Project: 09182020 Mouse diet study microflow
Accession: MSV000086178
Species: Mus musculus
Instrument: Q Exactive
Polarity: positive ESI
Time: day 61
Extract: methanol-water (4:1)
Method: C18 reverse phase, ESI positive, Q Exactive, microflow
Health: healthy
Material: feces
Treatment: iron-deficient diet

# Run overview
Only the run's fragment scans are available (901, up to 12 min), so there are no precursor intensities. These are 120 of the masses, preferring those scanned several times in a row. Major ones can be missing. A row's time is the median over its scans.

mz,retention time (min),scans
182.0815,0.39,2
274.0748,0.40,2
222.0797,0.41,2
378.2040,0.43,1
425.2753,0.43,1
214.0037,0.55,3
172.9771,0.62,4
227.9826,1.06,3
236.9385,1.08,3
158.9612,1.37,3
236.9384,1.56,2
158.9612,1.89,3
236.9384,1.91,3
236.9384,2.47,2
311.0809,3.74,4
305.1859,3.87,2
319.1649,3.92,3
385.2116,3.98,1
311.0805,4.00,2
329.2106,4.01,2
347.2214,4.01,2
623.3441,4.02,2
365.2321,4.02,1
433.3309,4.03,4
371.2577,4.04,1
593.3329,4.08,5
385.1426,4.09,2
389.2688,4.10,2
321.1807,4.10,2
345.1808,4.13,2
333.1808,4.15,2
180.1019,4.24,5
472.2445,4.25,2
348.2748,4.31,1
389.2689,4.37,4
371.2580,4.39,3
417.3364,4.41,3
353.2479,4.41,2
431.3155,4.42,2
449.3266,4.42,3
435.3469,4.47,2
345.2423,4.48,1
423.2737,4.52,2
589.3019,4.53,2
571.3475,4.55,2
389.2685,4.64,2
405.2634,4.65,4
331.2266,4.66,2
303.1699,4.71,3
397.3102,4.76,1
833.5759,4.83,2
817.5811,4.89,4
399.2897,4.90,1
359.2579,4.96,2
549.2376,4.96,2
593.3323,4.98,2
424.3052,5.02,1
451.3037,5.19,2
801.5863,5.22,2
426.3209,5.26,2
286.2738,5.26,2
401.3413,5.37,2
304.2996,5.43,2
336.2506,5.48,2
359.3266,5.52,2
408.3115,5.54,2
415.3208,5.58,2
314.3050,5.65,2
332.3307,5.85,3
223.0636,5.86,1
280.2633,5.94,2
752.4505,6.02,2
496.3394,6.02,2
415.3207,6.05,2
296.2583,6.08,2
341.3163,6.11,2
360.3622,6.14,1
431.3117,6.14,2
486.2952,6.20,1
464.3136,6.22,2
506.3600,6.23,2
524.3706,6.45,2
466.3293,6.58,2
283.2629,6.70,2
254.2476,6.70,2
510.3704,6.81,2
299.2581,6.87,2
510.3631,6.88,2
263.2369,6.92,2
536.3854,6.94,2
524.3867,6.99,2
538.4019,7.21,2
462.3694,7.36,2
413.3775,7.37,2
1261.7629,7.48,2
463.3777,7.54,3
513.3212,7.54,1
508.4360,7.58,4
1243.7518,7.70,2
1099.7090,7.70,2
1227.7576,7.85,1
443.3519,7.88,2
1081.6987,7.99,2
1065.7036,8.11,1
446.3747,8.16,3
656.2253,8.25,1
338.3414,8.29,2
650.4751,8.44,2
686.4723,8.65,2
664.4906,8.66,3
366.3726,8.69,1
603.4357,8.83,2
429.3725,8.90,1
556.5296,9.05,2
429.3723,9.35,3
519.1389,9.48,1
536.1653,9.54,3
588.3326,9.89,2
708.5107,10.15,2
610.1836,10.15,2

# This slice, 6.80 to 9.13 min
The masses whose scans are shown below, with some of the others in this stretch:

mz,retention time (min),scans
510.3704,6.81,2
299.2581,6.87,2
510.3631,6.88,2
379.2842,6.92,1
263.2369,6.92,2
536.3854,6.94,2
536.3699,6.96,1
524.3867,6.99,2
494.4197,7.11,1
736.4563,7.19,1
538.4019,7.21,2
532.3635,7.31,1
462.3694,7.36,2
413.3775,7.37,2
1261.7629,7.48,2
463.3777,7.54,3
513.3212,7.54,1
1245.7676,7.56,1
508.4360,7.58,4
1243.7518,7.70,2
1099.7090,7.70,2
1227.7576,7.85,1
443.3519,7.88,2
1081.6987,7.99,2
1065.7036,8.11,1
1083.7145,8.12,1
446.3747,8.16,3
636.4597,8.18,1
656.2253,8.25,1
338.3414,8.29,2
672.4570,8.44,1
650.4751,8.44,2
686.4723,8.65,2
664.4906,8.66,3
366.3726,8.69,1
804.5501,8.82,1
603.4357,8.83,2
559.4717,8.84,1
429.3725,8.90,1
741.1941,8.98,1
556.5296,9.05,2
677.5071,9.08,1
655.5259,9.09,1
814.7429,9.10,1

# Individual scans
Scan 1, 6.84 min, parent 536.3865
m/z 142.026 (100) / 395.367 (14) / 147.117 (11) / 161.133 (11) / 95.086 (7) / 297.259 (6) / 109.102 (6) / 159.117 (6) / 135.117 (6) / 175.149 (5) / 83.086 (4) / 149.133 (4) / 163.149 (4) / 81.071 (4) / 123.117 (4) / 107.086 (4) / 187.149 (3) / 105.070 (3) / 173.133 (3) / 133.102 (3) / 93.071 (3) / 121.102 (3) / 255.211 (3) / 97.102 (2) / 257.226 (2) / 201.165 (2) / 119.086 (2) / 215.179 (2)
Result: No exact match. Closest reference: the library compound, CCC(CCC(C)C1CCC2C3CC=C4CC(OP(=O)(O)OCCN)CCC4(C)C3CCC12C)C(C)C ([M+H]+ 538.4020), shifted by -2.0157 (-H2). (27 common, 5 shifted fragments) So [M+H]+ of C31H54NO4P. Reads as two fewer hydrogens (one more ring or double bond). Treat the relationship as a lead only.
Fragment ions:
  81.071: C6H9+
  83.086: C6H11+
  93.071: C7H9+
  95.086: C7H11+
  97.102: C7H13+
  105.070: C8H9+
  107.086: C8H11+
  109.102: C8H13+
  119.086: C9H11+
  121.102: C9H13+
  123.117: C9H15+
  133.102: C10H13+
  135.117: C10H15+
  142.026: C2H9NO4P+
  147.117: C11H15+
  149.133: C11H17+
  159.117: C12H15+
  161.133: C12H17+
  173.133: C13H17+
  175.149: C13H19+
  187.149: C14H19+
  201.165: C15H21+
  215.179: C16H23+
  255.211: C19H27+
  257.226: C19H29+
  395.367: C29H47+

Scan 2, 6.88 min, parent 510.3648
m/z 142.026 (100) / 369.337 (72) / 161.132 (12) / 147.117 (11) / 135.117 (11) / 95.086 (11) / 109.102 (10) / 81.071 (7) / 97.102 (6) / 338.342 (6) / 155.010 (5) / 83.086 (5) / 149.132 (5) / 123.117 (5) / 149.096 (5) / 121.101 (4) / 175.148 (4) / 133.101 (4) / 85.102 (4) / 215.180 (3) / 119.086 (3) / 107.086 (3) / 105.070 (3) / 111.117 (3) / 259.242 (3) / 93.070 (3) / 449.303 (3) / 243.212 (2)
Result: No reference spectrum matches. Formula: undetermined. Fragments with one fitting formula: 161.132 C12H17+, 149.132 C11H17+, 147.117 C11H15+, 135.117 C10H15+, 109.102 C8H13+, 97.102 C7H13+, 95.086 C7H11+, 83.086 C6H11+.

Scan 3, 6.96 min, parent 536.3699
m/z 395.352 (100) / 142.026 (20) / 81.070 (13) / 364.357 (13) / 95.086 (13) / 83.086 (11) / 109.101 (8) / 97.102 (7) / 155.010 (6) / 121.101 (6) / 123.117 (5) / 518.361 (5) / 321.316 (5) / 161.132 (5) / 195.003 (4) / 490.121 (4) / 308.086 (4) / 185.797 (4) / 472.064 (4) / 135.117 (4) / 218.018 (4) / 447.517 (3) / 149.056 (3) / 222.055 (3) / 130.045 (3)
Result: lysophosphatidylethanolamine; LPE 22:1; C27H54NO7P; [M+H]+. Double-bond position and branching are not determined.
Fragment ions:
  81.070: C6H9+
  83.086: C6H11+
  95.086: C7H11+
  97.102: C7H13+
  109.101: C8H13+
  121.101: C9H13+
  123.117: C9H15+
  142.026: C2H9NO4P+
  155.010: C3H8O5P+
  161.132: C12H17+
  321.316: C22H41O+
  364.357: C24H46NO+
  395.352: C25H47O3+
  518.361: C27H53NO6P+

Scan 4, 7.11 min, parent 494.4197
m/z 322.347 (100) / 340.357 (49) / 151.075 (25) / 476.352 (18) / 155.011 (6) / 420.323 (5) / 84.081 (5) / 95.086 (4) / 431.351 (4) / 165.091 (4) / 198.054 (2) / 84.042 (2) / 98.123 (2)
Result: Formula only (level 4): C30H55NO4, [M+H]+.
Fragment ions:
  84.081: C5H10N+
  95.086: C7H11+
  151.075: C9H11O2+
  322.347: C22H44N+
  340.357: C22H46NO+

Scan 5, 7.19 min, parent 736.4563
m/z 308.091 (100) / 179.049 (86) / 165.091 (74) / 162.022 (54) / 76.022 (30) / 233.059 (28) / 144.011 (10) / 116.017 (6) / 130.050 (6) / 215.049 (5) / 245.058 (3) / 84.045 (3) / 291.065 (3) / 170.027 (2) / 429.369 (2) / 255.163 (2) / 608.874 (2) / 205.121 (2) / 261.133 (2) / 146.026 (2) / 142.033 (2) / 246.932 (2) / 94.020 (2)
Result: The ion is C39H66N3O8S+.
Fragment ions:
  76.022: C2H6NS+
  116.017: C4H6NOS+
  130.050: C5H8NO3+
  144.011: C5H6NO2S+
  162.022: C5H8NO3S+
  165.091: C10H13O2+

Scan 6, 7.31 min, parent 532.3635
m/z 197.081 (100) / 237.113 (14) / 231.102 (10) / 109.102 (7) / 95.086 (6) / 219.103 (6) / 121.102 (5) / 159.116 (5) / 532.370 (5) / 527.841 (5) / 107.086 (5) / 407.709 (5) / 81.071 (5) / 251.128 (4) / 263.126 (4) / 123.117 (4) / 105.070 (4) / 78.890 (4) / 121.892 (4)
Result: C31H50NO6+; most likely C31H46O6 as [M+NH4]+. No structure assigned. Class: Prenol lipids.
Fragment ions:
  81.071: C6H9+
  95.086: C7H11+
  105.070: C8H9+
  107.086: C8H11+
  109.102: C8H13+
  121.102: C9H13+
  123.117: C9H15+
  197.081: C10H13O4+
  231.102: C14H15O3+
  237.113: C13H17O4+
  251.128: C14H19O4+
  532.370: precursor

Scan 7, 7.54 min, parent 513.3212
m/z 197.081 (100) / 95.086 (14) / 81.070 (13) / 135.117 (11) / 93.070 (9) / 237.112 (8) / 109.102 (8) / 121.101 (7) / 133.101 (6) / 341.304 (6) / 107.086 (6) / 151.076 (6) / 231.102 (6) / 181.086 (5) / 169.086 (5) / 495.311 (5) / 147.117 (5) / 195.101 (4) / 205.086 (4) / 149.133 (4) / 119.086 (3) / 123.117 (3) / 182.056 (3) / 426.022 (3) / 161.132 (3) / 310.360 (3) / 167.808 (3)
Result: Level 4: C31H45O6+.
Fragment ions:
  81.070: C6H9+
  93.070: C7H9+
  95.086: C7H11+
  107.086: C8H11+
  109.102: C8H13+
  121.101: C9H13+
  133.101: C10H13+
  135.117: C10H15+
  147.117: C11H15+
  151.076: C9H11O2+
  169.086: C9H13O3+
  181.086: C10H13O3+
  195.101: C11H15O3+
  197.081: C10H13O4+
  231.102: C14H15O3+
  237.112: C13H17O4+
  495.311: C31H43O5+

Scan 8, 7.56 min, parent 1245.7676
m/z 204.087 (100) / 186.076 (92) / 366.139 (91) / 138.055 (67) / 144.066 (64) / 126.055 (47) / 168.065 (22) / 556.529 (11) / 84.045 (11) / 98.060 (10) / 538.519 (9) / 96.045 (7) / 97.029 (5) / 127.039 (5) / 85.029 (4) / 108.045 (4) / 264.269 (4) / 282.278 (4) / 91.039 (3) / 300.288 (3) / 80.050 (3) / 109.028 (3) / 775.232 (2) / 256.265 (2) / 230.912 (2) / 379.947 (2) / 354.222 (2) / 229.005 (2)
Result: The ion is C60H113N2O24+. Class: Sphingolipids.
Fragment ions:
  84.045: C4H6NO+
  85.029: C4H5O2+
  96.045: C5H6NO+
  97.029: C5H5O2+
  98.060: C5H8NO+
  108.045: C6H6NO+
  126.055: C6H8NO2+
  127.039: C6H7O3+
  138.055: C7H8NO2+
  144.066: C6H10NO3+
  168.065: C8H10NO3+
  186.076: C8H12NO4+
  204.087: C8H14NO5+
  366.139: C14H24NO10+

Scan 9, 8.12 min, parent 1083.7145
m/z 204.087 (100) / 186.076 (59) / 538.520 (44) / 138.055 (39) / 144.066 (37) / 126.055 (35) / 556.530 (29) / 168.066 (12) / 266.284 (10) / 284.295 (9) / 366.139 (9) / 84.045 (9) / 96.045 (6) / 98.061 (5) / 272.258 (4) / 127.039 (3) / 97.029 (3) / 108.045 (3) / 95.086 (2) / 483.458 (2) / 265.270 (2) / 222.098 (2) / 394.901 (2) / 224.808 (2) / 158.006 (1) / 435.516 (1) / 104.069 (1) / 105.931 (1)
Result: The ion is C54H103N2O19+. Class: Sphingolipids.
Fragment ions:
  84.045: C4H6NO+
  96.045: C5H6NO+
  98.061: C5H8NO+
  126.055: C6H8NO2+
  138.055: C7H8NO2+
  144.066: C6H10NO3+
  168.066: C8H10NO3+
  186.076: C8H12NO4+
  204.087: C8H14NO5+
  272.258: C16H34NO2+
  284.295: C18H38NO+
  366.139: C14H24NO10+

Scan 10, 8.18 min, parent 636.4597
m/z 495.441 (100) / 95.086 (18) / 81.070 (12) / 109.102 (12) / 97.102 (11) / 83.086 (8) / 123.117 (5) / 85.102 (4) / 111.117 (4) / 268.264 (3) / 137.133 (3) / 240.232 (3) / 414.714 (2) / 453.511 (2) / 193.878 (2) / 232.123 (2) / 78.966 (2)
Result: Fragments are those of a phosphatidylethanolamine. Mass fits PE 28:0, C33H66NO8P, as [M+H]+.
Fragment ions:
  81.070: C6H9+
  83.086: C6H11+
  95.086: C7H11+
  97.102: C7H13+
  109.102: C8H13+
  123.117: C9H15+
  495.441: C31H59O4+

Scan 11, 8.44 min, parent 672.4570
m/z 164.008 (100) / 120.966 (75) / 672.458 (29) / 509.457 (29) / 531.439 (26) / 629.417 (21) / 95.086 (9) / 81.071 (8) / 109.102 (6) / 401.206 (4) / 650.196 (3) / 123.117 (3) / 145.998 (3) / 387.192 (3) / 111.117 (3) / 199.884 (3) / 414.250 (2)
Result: [M+Na]+ of PE 29:0, C34H68NO8P.
Fragment ions:
  81.071: C6H9+
  95.086: C7H11+
  109.102: C8H13+
  164.008: C2H8NNaO4P+
  401.206: C18H35NaO6P+
  509.457: C32H61O4+
  531.439: C32H60NaO4+
  629.417: C32H63NaO8P+
  672.458: precursor

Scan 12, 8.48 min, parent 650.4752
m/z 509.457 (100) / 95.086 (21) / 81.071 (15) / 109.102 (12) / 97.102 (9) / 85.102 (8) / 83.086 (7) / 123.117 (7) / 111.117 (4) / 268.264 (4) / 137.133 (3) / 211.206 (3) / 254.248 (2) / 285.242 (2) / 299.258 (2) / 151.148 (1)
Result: Appears at about the same time as scan 11, and the two masses fit one molecule, C34H68NO8P, as [M+Na]+ there and [M+H]+ here. Fragments are those of a phosphatidylethanolamine. Mass fits PE 29:0, C34H68NO8P, as [M+H]+. Only the total of carbons and double bonds is known.
Fragment ions:
  81.071: C6H9+
  83.086: C6H11+
  85.102: C6H13+
  95.086: C7H11+
  97.102: C7H13+
  109.102: C8H13+
  111.117: C8H15+
  123.117: C9H15+
  268.264: C17H34NO+
  509.457: C32H61O4+

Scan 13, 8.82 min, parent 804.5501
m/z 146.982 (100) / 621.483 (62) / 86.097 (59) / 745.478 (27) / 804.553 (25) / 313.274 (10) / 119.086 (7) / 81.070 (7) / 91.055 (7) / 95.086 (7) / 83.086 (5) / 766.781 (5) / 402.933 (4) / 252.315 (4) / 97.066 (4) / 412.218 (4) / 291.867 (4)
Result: C44H80NNaO8P+; most likely C44H80NO8P as [M+Na]+. No structure assigned. Class: Glycerophospholipids.
Fragment ions:
  81.070: C6H9+
  83.086: C6H11+
  86.097: C5H12N+
  91.055: C7H7+
  95.086: C7H11+
  97.066: C6H9O+
  119.086: C9H11+
  146.982: C2H5NaO4P+
  313.274: C19H37O3+
  745.478: C41H71NaO8P+
  804.553: precursor

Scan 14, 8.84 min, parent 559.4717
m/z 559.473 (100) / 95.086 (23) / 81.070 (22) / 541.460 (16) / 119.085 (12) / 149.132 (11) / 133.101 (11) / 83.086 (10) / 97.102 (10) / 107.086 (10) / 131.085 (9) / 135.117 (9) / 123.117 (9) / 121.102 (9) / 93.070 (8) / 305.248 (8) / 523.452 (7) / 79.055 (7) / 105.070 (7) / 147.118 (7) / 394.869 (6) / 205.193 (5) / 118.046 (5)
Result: The ion is C36H63O4+. Class: Fatty Acyls.
Fragment ions:
  79.055: C6H7+
  81.070: C6H9+
  83.086: C6H11+
  93.070: C7H9+
  95.086: C7H11+
  97.102: C7H13+
  105.070: C8H9+
  107.086: C8H11+
  119.085: C9H11+
  121.102: C9H13+
  123.117: C9H15+
  131.085: C10H11+
  133.101: C10H13+
  135.117: C10H15+
  149.132: C11H17+
  305.248: C20H33O2+
  523.452: C36H59O2+
  559.473: precursor

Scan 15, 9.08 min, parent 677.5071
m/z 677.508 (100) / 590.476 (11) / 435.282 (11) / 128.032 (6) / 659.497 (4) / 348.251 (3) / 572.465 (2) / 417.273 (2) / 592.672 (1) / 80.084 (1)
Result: C37H70N2NaO7+; most likely C37H70N2O7 as [M+Na]+. No structure assigned.
Fragment ions:
  128.032: C3H7NNaO3+
  348.251: C19H35NNaO3+
  417.273: C22H38N2NaO4+
  572.465: C34H63NNaO4+
  590.476: C34H65NNaO5+
  659.497: C37H68N2NaO6+
  677.508: precursor
Chance of each structure for C37H70N2O7 [M+Na]+:
  CC(C)CCCCCCCCCCCC(=O)OC(CCCCCCCCCCCC(C)C)CC(=O)NCC(=O)NC(CO)C(=O)O, p=48%
  NAGlySer 15:0/17:0, CCCCCCCCCCCCCCC(=O)OC(CCCCCCCC)CCCCCCCC(=O)NCC(=O)NC(CO)C(=O)O, p=7%
  CCCC(C)CCCCCCCCCC(CC(=O)NCC(=O)NC(CO)C(=O)O)OC(=O)CCCCCCCCCCCC(C)C, p=5%
  not listed, p=40%

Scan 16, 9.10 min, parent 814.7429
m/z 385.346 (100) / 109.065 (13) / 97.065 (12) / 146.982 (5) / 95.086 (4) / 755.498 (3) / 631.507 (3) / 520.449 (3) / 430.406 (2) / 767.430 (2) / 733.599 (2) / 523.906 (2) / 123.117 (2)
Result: Best ion formula, uncertain: C56H96NO2+. This ion alone may not settle the call.
Fragment ions:
  97.065: C6H9O+
  109.065: C7H9O+
  385.346: C27H45O+

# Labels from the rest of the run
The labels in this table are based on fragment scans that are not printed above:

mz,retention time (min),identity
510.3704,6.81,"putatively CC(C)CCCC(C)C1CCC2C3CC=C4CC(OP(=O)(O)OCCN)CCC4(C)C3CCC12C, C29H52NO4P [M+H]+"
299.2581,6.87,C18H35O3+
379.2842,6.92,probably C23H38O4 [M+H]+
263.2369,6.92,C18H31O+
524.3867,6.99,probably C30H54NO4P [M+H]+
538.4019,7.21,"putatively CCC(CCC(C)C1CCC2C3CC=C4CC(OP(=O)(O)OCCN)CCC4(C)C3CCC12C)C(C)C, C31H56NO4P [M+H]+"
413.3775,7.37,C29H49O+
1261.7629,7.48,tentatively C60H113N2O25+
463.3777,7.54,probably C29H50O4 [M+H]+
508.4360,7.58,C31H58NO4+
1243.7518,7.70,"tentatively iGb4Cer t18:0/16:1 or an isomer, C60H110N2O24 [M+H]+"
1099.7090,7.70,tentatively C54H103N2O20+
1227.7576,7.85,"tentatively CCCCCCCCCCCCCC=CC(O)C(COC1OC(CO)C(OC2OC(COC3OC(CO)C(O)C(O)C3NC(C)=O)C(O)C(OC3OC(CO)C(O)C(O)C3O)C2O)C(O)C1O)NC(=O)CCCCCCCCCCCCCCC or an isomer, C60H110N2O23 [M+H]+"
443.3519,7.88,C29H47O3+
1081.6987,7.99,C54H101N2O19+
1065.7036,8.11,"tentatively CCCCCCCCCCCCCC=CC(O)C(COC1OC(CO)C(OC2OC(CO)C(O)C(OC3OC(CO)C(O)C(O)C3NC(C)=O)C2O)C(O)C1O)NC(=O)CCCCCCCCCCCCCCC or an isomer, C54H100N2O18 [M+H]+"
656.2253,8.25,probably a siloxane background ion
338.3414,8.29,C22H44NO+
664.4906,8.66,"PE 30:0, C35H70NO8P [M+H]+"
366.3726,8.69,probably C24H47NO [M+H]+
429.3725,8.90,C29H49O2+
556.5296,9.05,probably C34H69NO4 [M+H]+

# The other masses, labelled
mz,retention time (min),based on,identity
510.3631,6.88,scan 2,unassigned
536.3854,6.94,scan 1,probably C31H54NO4P [M+H]+
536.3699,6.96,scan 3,"LPE 22:1, C27H54NO7P [M+H]+"
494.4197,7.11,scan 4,probably C30H55NO4 [M+H]+
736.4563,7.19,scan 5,C39H66N3O8S+
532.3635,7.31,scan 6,probably C31H46O6 [M+NH4]+
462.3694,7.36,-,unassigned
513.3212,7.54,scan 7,C31H45O6+
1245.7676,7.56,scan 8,C60H113N2O24+
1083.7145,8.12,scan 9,C54H103N2O19+
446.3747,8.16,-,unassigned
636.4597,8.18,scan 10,"PE 28:0, C33H66NO8P [M+H]+"
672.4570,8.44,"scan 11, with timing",probably [M+Na]+ of the molecule that gives 650.4751 (PE 29:0)
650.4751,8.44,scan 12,"PE 29:0, C34H68NO8P [M+H]+"
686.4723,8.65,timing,probably [M+Na]+ of the molecule that gives 664.4906 (PE 30:0)
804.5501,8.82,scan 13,probably C44H80NO8P [M+Na]+
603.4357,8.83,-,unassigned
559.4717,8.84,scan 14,C36H63O4+
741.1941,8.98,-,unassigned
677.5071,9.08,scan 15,probably C37H70N2O7 [M+Na]+
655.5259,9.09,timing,probably [M+H]+ of the molecule that gives 677.5071 (C37H70N2O7)
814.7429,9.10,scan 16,tentatively C56H96NO2+

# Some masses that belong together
- At 8.44 min, 2 masses probably come from one molecule, PE 29:0 (C34H68NO8P): 650.4751 [M+H]+ and 672.4570 [M+Na]+.
- At 8.66 min, 2 masses probably come from one molecule, PE 30:0 (C35H70NO8P): 664.4906 [M+H]+ and 686.4723 [M+Na]+.
- At 9.08 min, 2 masses probably come from one molecule, C37H70N2O7: 677.5071 [M+Na]+ and 655.5259 [M+H]+.